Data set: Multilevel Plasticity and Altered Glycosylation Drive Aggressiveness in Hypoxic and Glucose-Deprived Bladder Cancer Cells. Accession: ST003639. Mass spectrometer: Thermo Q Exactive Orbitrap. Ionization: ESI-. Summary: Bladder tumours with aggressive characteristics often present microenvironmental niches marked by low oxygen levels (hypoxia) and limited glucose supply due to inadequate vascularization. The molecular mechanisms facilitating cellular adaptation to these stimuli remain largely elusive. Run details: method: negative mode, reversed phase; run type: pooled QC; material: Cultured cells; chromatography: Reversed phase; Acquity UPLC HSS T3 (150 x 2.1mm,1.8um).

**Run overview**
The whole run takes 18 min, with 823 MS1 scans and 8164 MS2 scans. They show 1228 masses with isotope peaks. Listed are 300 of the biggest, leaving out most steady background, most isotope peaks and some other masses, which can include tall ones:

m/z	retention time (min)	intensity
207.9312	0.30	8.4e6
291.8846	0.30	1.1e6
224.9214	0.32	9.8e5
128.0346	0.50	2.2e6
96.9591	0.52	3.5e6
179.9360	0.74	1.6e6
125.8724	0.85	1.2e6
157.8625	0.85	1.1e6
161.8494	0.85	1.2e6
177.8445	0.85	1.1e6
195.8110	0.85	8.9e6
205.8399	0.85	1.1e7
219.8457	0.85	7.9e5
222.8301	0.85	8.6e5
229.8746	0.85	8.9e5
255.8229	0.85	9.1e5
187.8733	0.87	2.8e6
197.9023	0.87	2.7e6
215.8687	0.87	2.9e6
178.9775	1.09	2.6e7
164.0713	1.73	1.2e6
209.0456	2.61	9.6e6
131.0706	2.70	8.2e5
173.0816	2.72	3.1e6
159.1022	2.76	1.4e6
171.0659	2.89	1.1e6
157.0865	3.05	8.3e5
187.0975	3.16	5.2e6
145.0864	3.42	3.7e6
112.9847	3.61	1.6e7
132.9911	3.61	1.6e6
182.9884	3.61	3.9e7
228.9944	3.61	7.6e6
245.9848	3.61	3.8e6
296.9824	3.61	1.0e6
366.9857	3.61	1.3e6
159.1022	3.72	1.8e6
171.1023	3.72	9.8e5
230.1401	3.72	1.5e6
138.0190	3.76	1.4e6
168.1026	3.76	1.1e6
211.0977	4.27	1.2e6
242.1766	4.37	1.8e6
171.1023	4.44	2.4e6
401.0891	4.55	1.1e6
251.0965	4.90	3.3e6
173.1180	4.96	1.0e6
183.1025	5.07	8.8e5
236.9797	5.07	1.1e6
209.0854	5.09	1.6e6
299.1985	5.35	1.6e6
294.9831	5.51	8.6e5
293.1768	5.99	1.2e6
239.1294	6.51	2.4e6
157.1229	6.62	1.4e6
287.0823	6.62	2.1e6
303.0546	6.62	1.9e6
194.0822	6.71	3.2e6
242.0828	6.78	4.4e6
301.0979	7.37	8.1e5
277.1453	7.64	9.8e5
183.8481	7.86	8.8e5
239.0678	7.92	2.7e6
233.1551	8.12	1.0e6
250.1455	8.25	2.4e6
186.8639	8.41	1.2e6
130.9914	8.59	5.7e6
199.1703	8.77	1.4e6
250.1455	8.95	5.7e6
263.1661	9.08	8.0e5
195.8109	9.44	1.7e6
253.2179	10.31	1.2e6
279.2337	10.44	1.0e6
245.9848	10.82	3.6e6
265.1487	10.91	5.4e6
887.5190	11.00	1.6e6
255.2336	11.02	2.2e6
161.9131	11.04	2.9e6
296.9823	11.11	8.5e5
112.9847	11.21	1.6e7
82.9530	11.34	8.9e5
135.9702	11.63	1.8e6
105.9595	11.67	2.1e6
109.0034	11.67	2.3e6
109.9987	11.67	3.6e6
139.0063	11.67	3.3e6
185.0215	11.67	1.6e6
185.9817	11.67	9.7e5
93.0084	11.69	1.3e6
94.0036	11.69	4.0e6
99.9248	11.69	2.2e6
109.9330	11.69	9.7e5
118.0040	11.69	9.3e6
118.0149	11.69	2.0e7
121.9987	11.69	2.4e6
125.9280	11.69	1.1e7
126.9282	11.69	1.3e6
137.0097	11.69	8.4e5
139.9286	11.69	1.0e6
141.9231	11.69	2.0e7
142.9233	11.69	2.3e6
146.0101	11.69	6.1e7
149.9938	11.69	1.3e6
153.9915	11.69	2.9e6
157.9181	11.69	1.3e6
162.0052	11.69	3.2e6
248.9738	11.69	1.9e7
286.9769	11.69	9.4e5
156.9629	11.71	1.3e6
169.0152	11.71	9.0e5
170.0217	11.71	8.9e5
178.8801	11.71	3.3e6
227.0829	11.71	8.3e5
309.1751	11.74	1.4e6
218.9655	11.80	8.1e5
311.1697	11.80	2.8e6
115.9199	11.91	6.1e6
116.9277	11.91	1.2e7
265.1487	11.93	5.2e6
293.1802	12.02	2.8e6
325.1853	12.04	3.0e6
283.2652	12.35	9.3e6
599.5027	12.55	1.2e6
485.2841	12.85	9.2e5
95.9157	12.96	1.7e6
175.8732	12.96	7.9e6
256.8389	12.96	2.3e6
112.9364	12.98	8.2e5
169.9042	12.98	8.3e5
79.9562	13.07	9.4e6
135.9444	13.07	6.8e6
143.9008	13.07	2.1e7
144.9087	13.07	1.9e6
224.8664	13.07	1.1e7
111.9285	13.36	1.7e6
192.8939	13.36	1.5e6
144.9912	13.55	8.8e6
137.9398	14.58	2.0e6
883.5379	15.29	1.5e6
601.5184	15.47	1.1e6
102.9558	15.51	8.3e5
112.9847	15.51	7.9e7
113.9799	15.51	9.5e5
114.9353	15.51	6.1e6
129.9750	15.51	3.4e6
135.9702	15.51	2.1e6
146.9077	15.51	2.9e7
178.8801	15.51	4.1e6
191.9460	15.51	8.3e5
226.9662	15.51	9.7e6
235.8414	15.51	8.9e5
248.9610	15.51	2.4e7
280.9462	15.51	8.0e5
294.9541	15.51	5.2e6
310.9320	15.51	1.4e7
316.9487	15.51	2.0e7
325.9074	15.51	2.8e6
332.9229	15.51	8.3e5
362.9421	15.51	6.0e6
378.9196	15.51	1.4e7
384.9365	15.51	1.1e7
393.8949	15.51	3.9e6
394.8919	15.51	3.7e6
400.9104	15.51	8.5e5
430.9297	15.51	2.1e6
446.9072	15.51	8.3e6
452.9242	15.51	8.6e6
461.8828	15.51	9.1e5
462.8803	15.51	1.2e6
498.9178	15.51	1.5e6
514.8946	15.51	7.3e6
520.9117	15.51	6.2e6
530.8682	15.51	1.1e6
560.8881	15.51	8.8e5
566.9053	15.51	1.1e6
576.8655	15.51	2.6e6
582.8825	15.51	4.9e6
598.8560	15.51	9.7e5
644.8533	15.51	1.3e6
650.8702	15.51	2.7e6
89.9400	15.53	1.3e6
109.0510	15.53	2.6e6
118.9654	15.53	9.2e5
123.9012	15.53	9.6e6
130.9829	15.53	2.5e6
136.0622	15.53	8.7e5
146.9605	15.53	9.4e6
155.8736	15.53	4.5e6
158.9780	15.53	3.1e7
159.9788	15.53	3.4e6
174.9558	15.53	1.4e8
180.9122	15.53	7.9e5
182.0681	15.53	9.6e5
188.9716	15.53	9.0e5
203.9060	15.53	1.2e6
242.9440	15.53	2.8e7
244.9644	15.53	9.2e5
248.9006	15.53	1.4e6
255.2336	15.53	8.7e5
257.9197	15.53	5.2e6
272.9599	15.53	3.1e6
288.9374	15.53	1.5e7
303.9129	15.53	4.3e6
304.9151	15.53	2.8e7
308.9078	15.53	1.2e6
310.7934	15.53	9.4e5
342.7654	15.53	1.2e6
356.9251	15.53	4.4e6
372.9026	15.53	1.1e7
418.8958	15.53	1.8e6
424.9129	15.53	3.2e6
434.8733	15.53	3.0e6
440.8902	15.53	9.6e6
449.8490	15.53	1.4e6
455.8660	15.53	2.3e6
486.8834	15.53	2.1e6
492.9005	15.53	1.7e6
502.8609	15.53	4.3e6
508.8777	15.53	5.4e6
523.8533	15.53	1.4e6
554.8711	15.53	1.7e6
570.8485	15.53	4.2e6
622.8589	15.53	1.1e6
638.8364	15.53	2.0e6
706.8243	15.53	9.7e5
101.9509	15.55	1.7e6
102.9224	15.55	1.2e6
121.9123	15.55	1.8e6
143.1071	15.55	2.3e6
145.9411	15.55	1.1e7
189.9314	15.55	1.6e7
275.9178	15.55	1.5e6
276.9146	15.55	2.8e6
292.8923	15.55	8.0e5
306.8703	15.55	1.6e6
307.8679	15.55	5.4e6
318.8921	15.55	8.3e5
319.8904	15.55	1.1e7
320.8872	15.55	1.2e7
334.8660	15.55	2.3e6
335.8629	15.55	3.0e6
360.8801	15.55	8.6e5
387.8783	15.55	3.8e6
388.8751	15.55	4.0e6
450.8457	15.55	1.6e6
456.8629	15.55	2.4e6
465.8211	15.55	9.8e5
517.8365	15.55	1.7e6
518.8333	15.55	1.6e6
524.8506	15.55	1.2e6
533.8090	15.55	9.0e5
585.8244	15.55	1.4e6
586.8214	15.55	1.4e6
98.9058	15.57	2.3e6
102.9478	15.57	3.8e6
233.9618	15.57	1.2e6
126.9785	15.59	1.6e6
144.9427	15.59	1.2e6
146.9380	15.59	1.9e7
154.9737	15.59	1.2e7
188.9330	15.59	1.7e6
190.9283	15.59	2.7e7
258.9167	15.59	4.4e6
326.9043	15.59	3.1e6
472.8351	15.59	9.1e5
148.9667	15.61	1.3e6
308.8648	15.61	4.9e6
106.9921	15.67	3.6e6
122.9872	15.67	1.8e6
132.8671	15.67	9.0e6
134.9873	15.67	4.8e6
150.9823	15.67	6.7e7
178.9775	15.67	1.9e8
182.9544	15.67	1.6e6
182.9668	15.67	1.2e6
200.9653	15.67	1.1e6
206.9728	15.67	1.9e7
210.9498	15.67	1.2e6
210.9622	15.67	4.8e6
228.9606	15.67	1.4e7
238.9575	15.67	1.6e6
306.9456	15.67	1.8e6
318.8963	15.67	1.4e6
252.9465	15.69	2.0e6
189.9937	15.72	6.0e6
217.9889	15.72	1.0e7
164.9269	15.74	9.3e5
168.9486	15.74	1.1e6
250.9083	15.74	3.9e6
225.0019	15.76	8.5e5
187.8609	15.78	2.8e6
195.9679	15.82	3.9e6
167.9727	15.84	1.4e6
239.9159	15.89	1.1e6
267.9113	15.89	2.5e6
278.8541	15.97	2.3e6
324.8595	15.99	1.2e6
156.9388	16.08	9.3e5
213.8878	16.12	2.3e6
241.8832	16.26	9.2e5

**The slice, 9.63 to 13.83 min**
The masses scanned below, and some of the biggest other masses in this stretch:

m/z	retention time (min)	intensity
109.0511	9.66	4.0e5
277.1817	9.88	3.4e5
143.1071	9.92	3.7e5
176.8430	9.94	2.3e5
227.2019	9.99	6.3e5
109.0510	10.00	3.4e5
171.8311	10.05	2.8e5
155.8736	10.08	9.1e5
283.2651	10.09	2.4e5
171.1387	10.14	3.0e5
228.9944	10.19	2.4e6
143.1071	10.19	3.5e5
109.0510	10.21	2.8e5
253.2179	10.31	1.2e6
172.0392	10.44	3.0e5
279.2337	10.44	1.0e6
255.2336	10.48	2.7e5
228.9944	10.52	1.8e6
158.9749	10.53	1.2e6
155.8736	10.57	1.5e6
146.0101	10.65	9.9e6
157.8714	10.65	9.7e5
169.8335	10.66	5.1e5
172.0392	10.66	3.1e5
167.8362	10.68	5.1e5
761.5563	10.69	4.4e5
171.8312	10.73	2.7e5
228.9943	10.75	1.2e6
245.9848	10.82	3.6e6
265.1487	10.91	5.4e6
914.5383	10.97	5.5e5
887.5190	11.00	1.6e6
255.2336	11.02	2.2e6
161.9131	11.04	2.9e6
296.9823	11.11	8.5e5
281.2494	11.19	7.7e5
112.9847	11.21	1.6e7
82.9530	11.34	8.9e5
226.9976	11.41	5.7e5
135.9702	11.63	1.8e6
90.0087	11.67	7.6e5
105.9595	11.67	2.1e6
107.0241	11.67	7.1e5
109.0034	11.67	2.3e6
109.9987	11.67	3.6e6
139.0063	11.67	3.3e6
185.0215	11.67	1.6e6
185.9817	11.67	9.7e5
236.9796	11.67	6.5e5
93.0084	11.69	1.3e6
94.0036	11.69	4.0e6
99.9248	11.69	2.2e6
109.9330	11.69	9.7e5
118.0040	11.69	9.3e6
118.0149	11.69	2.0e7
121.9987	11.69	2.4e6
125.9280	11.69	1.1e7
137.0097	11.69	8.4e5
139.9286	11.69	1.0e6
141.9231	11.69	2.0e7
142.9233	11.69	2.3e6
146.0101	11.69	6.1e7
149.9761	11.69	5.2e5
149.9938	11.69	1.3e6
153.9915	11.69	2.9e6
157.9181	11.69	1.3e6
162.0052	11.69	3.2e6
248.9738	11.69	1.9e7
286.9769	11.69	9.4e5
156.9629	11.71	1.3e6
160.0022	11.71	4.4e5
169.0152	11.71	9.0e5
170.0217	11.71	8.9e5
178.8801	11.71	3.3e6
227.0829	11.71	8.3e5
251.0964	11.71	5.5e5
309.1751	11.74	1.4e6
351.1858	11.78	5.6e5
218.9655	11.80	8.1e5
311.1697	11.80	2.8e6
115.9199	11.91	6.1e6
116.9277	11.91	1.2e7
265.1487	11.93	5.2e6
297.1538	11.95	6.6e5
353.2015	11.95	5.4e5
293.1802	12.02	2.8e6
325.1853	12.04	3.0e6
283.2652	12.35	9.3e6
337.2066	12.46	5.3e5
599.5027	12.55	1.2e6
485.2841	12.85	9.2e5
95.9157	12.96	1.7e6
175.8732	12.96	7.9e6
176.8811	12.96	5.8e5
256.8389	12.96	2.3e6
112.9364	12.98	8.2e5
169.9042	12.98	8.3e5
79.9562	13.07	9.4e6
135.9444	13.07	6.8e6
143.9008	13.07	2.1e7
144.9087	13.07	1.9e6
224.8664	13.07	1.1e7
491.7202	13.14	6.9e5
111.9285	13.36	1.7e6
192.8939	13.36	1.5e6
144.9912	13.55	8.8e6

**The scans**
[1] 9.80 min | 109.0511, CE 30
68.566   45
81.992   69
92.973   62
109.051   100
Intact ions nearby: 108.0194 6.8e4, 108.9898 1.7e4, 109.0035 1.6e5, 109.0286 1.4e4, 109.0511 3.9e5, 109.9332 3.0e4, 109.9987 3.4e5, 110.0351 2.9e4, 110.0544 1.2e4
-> Ion formula probably C3H9O4-. A better scan would help confirm this. Some main peaks are unassigned, so the spectrum may be mixed.

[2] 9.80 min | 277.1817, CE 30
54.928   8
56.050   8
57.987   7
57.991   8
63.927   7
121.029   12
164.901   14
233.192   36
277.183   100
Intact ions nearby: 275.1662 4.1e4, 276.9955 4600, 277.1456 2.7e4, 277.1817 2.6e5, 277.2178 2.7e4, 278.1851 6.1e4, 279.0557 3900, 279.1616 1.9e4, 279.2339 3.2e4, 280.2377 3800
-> Ion formula probably C17H25O3-. A better scan would help confirm this.

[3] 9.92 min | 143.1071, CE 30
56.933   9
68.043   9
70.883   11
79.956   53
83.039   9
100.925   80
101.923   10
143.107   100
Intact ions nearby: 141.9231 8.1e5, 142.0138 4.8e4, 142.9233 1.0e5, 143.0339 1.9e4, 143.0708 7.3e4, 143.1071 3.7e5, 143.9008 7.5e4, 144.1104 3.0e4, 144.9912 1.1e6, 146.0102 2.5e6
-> Likely inorganic or metal-containing ion.

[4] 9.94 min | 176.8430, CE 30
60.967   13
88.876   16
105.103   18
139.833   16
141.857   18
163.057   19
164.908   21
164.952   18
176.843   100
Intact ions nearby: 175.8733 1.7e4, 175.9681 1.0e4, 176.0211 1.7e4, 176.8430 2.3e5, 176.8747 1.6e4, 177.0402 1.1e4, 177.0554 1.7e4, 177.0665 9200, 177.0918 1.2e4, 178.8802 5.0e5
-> Likely inorganic or metal-containing ion.

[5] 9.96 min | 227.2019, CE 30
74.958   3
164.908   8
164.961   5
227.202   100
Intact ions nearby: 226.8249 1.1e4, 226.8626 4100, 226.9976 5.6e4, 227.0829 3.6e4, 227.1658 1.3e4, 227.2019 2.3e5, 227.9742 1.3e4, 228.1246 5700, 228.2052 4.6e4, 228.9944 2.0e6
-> Ion formula probably C14H27O2-.

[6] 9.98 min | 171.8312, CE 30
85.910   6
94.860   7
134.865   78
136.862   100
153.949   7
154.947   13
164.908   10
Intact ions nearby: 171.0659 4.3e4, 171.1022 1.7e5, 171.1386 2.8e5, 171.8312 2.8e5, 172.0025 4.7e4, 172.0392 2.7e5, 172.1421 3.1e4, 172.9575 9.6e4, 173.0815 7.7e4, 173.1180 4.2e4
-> Likely inorganic or metal-containing ion. A better scan would help confirm this. The spectrum may be mixed.

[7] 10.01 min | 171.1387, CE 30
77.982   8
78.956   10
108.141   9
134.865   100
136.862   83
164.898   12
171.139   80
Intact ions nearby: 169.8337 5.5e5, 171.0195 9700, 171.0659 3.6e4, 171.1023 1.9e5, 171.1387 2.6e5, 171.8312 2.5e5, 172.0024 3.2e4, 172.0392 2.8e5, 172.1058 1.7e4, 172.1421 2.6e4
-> Ion formula probably C10H19O2-. Some main peaks are unassigned, so the spectrum may be mixed. The spectrum may be mixed.

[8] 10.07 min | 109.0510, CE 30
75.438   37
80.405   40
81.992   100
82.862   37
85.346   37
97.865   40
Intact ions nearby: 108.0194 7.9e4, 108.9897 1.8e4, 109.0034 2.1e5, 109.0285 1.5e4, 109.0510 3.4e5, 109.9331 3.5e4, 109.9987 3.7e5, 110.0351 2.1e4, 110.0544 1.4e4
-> Ion formula probably C3H9O4-. A better scan would help confirm this. Some main peaks are unassigned, so the spectrum may be mixed.

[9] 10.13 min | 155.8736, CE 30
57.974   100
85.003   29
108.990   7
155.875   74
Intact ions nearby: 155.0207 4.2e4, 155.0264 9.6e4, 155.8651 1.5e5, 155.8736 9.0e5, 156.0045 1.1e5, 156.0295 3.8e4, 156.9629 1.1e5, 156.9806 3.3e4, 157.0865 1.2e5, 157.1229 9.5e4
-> Likely inorganic or metal-containing ion. A better scan would help confirm this.

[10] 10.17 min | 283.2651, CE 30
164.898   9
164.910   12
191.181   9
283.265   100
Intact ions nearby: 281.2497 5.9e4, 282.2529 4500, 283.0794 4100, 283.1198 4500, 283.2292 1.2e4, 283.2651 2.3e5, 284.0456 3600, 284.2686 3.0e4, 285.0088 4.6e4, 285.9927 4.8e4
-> Ion formula probably C18H35O2-.

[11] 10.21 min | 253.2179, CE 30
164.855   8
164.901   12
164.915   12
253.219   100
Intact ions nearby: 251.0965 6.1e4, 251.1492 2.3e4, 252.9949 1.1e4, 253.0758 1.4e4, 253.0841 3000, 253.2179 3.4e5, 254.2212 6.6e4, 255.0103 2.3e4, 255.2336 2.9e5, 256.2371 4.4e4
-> Ion formula probably C16H29O2-.

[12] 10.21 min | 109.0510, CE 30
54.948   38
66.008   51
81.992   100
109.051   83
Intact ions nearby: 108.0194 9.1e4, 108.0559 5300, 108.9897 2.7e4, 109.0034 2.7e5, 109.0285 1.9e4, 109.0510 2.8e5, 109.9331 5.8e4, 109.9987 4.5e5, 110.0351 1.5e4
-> Ion formula probably C3H9O4-. A better scan would help confirm this. Some main peaks are unassigned, so the spectrum may be mixed. The spectrum may be mixed.

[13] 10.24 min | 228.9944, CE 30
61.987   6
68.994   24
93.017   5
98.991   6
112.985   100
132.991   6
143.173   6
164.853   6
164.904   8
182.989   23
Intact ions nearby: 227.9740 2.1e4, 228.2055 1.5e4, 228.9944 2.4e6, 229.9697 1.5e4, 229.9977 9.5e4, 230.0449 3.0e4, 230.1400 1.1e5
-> Ion formula probably C4H3F6O4-. A better scan would help confirm this.

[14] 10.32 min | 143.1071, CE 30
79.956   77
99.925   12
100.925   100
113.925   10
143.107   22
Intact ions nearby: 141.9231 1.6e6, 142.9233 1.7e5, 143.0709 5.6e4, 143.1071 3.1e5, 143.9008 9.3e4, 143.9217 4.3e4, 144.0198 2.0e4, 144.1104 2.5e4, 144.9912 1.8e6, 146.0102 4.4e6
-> Likely inorganic or metal-containing ion. The spectrum may be mixed.

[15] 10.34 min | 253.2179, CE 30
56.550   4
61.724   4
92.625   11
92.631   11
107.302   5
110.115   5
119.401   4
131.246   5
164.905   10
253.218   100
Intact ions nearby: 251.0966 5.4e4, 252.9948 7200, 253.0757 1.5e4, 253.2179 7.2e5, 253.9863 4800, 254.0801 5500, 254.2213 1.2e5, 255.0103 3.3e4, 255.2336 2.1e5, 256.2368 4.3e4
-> Ion formula C16H29O2-; adduct and structure open. A better scan would help confirm this.

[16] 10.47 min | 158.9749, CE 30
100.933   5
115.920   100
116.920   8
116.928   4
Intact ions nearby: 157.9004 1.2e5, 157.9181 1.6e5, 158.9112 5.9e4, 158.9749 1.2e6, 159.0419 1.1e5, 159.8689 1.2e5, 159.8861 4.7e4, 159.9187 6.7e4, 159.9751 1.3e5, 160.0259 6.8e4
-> Likely inorganic or metal-containing ion.

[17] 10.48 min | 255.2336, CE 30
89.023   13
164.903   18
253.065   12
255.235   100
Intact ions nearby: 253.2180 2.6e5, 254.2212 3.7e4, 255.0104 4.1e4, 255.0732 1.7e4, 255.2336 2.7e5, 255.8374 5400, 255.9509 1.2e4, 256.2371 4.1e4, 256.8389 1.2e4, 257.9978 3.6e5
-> Ion formula probably C16H31O2-.

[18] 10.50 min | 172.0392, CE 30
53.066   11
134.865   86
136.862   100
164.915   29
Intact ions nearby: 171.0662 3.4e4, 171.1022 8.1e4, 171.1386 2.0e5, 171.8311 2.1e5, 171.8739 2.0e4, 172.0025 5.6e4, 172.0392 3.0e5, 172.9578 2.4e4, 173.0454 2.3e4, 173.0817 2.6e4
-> Likely inorganic or metal-containing ion. A better scan would help confirm this. The spectrum may be mixed.

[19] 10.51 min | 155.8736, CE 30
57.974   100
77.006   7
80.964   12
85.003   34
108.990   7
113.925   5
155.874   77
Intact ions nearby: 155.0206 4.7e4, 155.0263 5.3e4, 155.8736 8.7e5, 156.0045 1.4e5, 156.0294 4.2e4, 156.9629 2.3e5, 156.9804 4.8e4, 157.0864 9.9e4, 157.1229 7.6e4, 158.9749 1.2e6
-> Likely inorganic or metal-containing ion. A better scan would help confirm this.

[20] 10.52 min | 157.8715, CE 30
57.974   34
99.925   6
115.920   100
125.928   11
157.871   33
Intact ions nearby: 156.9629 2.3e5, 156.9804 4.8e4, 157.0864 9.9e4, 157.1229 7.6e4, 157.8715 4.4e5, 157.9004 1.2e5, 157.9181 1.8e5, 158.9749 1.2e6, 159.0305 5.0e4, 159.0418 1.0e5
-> Likely inorganic or metal-containing ion. The spectrum may be mixed.

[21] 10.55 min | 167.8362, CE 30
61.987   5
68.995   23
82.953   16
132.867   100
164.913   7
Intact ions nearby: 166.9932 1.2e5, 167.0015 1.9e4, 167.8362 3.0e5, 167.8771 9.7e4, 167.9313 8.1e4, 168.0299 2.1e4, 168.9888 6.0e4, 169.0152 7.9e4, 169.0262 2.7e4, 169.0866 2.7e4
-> Likely inorganic or metal-containing ion.

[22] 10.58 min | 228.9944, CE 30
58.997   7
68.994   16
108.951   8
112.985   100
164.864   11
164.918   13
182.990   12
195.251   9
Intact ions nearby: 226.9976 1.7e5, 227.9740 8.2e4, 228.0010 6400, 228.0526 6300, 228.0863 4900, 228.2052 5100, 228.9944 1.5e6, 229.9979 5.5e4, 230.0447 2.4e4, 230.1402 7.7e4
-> Ion formula probably C4H3F6O4-. A better scan would help confirm this.

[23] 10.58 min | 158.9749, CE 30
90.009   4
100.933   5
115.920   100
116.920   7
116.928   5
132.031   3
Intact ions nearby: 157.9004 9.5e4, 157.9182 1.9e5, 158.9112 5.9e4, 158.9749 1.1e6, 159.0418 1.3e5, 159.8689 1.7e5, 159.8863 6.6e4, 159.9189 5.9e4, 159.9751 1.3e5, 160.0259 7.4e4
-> Likely inorganic or metal-containing ion.

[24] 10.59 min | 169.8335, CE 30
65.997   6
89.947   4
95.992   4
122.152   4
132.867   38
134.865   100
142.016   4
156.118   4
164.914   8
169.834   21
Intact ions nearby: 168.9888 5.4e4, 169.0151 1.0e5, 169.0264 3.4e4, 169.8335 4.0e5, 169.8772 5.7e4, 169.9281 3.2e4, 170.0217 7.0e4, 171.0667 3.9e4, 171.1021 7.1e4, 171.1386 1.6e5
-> Likely inorganic or metal-containing ion.

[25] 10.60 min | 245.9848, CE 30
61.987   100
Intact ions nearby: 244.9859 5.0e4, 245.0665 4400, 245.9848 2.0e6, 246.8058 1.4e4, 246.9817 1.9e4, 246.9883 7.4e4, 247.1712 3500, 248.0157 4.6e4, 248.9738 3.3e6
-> Likely inorganic or metal-containing ion.

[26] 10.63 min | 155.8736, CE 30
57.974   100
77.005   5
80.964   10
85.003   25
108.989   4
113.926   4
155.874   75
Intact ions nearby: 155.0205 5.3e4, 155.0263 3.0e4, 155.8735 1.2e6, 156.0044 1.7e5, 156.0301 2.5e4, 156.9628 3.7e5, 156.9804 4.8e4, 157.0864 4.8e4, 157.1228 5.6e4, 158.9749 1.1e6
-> Likely inorganic or metal-containing ion. A better scan would help confirm this.

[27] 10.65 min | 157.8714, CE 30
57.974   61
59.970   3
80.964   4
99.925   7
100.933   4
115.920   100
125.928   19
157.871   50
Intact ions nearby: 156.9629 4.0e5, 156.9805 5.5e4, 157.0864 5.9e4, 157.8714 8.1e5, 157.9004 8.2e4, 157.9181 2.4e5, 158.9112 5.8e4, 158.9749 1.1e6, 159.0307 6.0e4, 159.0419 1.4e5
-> Likely inorganic or metal-containing ion.

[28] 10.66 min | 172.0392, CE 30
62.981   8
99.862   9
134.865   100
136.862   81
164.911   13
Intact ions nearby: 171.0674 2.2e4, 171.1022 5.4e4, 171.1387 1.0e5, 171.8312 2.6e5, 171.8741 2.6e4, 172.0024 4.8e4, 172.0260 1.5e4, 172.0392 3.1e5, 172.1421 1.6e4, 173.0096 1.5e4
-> Likely inorganic or metal-containing ion. A better scan would help confirm this. The spectrum may be mixed.

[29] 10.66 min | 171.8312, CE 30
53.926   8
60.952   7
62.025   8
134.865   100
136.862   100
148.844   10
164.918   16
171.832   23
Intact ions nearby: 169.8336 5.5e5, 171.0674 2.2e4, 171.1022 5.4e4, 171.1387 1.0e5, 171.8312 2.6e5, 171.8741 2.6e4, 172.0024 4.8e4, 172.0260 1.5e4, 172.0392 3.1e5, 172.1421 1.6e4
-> Likely inorganic or metal-containing ion. The spectrum may be mixed.

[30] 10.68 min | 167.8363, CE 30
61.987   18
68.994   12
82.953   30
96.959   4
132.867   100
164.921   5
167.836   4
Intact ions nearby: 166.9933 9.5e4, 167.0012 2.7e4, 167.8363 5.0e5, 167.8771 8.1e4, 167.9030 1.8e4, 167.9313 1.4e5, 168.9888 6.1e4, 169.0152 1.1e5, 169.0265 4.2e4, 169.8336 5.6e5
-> Likely inorganic or metal-containing ion.

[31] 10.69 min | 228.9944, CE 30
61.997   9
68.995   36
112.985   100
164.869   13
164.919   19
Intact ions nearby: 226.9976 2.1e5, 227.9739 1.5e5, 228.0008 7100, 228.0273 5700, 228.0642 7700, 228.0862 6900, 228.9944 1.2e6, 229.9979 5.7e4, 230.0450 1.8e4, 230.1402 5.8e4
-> Likely inorganic or metal-containing ion.

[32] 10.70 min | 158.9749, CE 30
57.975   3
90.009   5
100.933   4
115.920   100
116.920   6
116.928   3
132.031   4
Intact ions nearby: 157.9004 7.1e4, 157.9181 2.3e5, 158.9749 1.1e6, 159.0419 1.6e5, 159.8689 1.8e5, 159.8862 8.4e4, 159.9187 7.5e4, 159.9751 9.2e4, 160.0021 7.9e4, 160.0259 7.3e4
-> Likely inorganic or metal-containing ion.

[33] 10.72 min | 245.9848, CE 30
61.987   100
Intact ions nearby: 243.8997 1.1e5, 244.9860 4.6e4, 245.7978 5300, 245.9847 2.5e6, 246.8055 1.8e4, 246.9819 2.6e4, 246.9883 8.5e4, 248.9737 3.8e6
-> Likely inorganic or metal-containing ion. A better scan would help confirm this.

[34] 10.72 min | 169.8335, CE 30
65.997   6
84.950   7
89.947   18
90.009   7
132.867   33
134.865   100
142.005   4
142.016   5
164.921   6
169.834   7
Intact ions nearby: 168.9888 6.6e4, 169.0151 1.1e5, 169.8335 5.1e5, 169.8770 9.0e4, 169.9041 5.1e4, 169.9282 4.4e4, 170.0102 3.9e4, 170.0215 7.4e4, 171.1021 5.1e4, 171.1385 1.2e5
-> Likely inorganic or metal-containing ion.

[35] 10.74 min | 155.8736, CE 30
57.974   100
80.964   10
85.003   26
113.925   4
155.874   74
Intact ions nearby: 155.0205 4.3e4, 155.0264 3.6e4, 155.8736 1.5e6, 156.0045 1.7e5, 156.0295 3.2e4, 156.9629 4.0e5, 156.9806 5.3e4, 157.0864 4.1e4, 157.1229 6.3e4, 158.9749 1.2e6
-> Likely inorganic or metal-containing ion.

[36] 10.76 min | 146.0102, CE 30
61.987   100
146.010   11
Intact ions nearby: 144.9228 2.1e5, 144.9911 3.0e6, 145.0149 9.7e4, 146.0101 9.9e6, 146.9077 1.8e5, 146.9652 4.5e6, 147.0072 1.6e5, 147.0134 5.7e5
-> Ion formula probably C4H4NO5-. A better scan would help confirm this.

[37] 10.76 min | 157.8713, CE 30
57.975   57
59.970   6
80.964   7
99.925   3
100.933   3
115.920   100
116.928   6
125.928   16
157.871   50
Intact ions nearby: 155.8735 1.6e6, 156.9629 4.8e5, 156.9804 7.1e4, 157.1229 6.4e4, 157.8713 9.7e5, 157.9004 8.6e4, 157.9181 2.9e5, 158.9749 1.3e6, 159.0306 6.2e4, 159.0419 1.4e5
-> Likely inorganic or metal-containing ion.

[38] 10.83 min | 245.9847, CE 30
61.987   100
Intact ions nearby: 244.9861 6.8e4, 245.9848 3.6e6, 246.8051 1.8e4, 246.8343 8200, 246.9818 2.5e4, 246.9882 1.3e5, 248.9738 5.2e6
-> Likely inorganic or metal-containing ion.

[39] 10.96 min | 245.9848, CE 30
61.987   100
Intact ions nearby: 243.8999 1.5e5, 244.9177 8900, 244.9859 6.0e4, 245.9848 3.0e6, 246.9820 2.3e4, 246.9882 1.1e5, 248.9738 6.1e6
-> Likely inorganic or metal-containing ion.

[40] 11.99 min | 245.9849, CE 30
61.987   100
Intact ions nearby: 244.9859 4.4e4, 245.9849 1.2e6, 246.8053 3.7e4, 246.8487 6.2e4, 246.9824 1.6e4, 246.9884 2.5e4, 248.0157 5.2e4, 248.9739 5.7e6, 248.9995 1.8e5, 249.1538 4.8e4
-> Likely inorganic or metal-containing ion. A better scan would help confirm this.

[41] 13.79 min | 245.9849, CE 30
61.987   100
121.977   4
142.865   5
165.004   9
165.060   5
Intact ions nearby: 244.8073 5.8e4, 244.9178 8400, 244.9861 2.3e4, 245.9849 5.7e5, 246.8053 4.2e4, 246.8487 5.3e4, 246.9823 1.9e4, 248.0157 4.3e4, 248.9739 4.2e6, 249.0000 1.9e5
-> Likely inorganic or metal-containing ion.

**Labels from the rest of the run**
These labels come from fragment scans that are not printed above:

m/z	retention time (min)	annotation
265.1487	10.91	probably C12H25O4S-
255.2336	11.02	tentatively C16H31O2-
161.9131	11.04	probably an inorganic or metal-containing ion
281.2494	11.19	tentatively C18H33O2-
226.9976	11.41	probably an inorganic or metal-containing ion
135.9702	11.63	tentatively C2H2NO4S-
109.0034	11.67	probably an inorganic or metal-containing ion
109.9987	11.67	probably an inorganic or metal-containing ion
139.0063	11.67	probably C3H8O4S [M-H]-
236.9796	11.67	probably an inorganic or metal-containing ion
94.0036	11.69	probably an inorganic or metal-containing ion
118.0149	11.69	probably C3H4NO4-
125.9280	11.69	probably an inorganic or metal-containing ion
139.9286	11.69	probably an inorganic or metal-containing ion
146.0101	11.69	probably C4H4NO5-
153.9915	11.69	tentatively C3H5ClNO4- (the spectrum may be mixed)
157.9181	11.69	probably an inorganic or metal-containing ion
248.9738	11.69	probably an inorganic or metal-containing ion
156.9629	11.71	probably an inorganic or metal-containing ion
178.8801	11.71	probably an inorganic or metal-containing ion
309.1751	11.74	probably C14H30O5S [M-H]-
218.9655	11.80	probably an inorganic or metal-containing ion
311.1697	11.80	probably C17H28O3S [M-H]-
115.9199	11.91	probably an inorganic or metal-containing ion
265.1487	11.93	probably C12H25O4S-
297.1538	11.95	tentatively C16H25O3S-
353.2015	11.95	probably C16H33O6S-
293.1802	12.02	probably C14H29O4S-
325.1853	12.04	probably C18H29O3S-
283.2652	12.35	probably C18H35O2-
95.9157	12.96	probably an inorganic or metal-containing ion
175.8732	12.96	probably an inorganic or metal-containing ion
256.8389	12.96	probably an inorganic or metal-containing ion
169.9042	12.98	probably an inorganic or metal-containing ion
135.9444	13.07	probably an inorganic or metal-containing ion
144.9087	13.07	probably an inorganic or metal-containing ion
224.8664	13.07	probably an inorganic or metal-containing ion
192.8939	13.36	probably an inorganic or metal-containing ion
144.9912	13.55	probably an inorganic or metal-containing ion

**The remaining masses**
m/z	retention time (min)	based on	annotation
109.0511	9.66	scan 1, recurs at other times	tentatively C3H9O4- (the spectrum may be mixed) (perhaps background, or a peak's tail)
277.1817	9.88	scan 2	tentatively C17H25O3-
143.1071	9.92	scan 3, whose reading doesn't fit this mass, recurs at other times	unknown (perhaps background, or a peak's tail)
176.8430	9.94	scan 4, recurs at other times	probably an inorganic or metal-containing ion (perhaps background, or a peak's tail)
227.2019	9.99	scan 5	tentatively C14H27O2-
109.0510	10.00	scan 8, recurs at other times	tentatively C3H9O4- (the spectrum may be mixed) (perhaps background, or a peak's tail)
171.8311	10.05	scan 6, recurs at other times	probably an inorganic or metal-containing ion (perhaps background, or a peak's tail)
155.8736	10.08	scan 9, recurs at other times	probably an inorganic or metal-containing ion (perhaps background, or a peak's tail)
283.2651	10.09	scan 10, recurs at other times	tentatively C18H35O2- (perhaps background, or a peak's tail)
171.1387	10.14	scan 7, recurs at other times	tentatively C10H19O2- (the spectrum may be mixed) (perhaps background, or a peak's tail)
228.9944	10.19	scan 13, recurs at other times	tentatively C4H3F6O4- (perhaps background, or a peak's tail)
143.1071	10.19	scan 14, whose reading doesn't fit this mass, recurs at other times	unknown (perhaps background, or a peak's tail)
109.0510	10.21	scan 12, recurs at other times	tentatively C3H9O4- (the spectrum may be mixed) (perhaps background, or a peak's tail)
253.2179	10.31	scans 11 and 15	tentatively C16H29O2-
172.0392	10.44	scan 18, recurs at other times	probably an inorganic or metal-containing ion (perhaps background, or a peak's tail)
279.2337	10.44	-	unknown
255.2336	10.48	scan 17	tentatively C16H31O2-
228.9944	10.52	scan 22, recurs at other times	tentatively C4H3F6O4- (perhaps background, or a peak's tail)
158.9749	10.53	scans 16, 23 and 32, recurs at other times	probably an inorganic or metal-containing ion (perhaps background, or a peak's tail)
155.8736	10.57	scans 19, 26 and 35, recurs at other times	probably an inorganic or metal-containing ion (perhaps background, or a peak's tail)
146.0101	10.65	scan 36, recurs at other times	tentatively C4H4NO5- (perhaps background, or a peak's tail)
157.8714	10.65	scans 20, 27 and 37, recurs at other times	probably an inorganic or metal-containing ion (perhaps background, or a peak's tail)
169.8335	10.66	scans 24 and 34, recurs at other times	probably an inorganic or metal-containing ion (perhaps background, or a peak's tail)
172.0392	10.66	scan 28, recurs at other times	probably an inorganic or metal-containing ion (perhaps background, or a peak's tail)
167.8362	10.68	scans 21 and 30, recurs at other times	probably an inorganic or metal-containing ion (perhaps background, or a peak's tail)
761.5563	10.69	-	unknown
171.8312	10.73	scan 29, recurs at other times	probably an inorganic or metal-containing ion (perhaps background, or a peak's tail)
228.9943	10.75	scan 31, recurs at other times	probably an inorganic or metal-containing ion (perhaps background, or a peak's tail)
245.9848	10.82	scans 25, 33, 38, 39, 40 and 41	probably an inorganic or metal-containing ion
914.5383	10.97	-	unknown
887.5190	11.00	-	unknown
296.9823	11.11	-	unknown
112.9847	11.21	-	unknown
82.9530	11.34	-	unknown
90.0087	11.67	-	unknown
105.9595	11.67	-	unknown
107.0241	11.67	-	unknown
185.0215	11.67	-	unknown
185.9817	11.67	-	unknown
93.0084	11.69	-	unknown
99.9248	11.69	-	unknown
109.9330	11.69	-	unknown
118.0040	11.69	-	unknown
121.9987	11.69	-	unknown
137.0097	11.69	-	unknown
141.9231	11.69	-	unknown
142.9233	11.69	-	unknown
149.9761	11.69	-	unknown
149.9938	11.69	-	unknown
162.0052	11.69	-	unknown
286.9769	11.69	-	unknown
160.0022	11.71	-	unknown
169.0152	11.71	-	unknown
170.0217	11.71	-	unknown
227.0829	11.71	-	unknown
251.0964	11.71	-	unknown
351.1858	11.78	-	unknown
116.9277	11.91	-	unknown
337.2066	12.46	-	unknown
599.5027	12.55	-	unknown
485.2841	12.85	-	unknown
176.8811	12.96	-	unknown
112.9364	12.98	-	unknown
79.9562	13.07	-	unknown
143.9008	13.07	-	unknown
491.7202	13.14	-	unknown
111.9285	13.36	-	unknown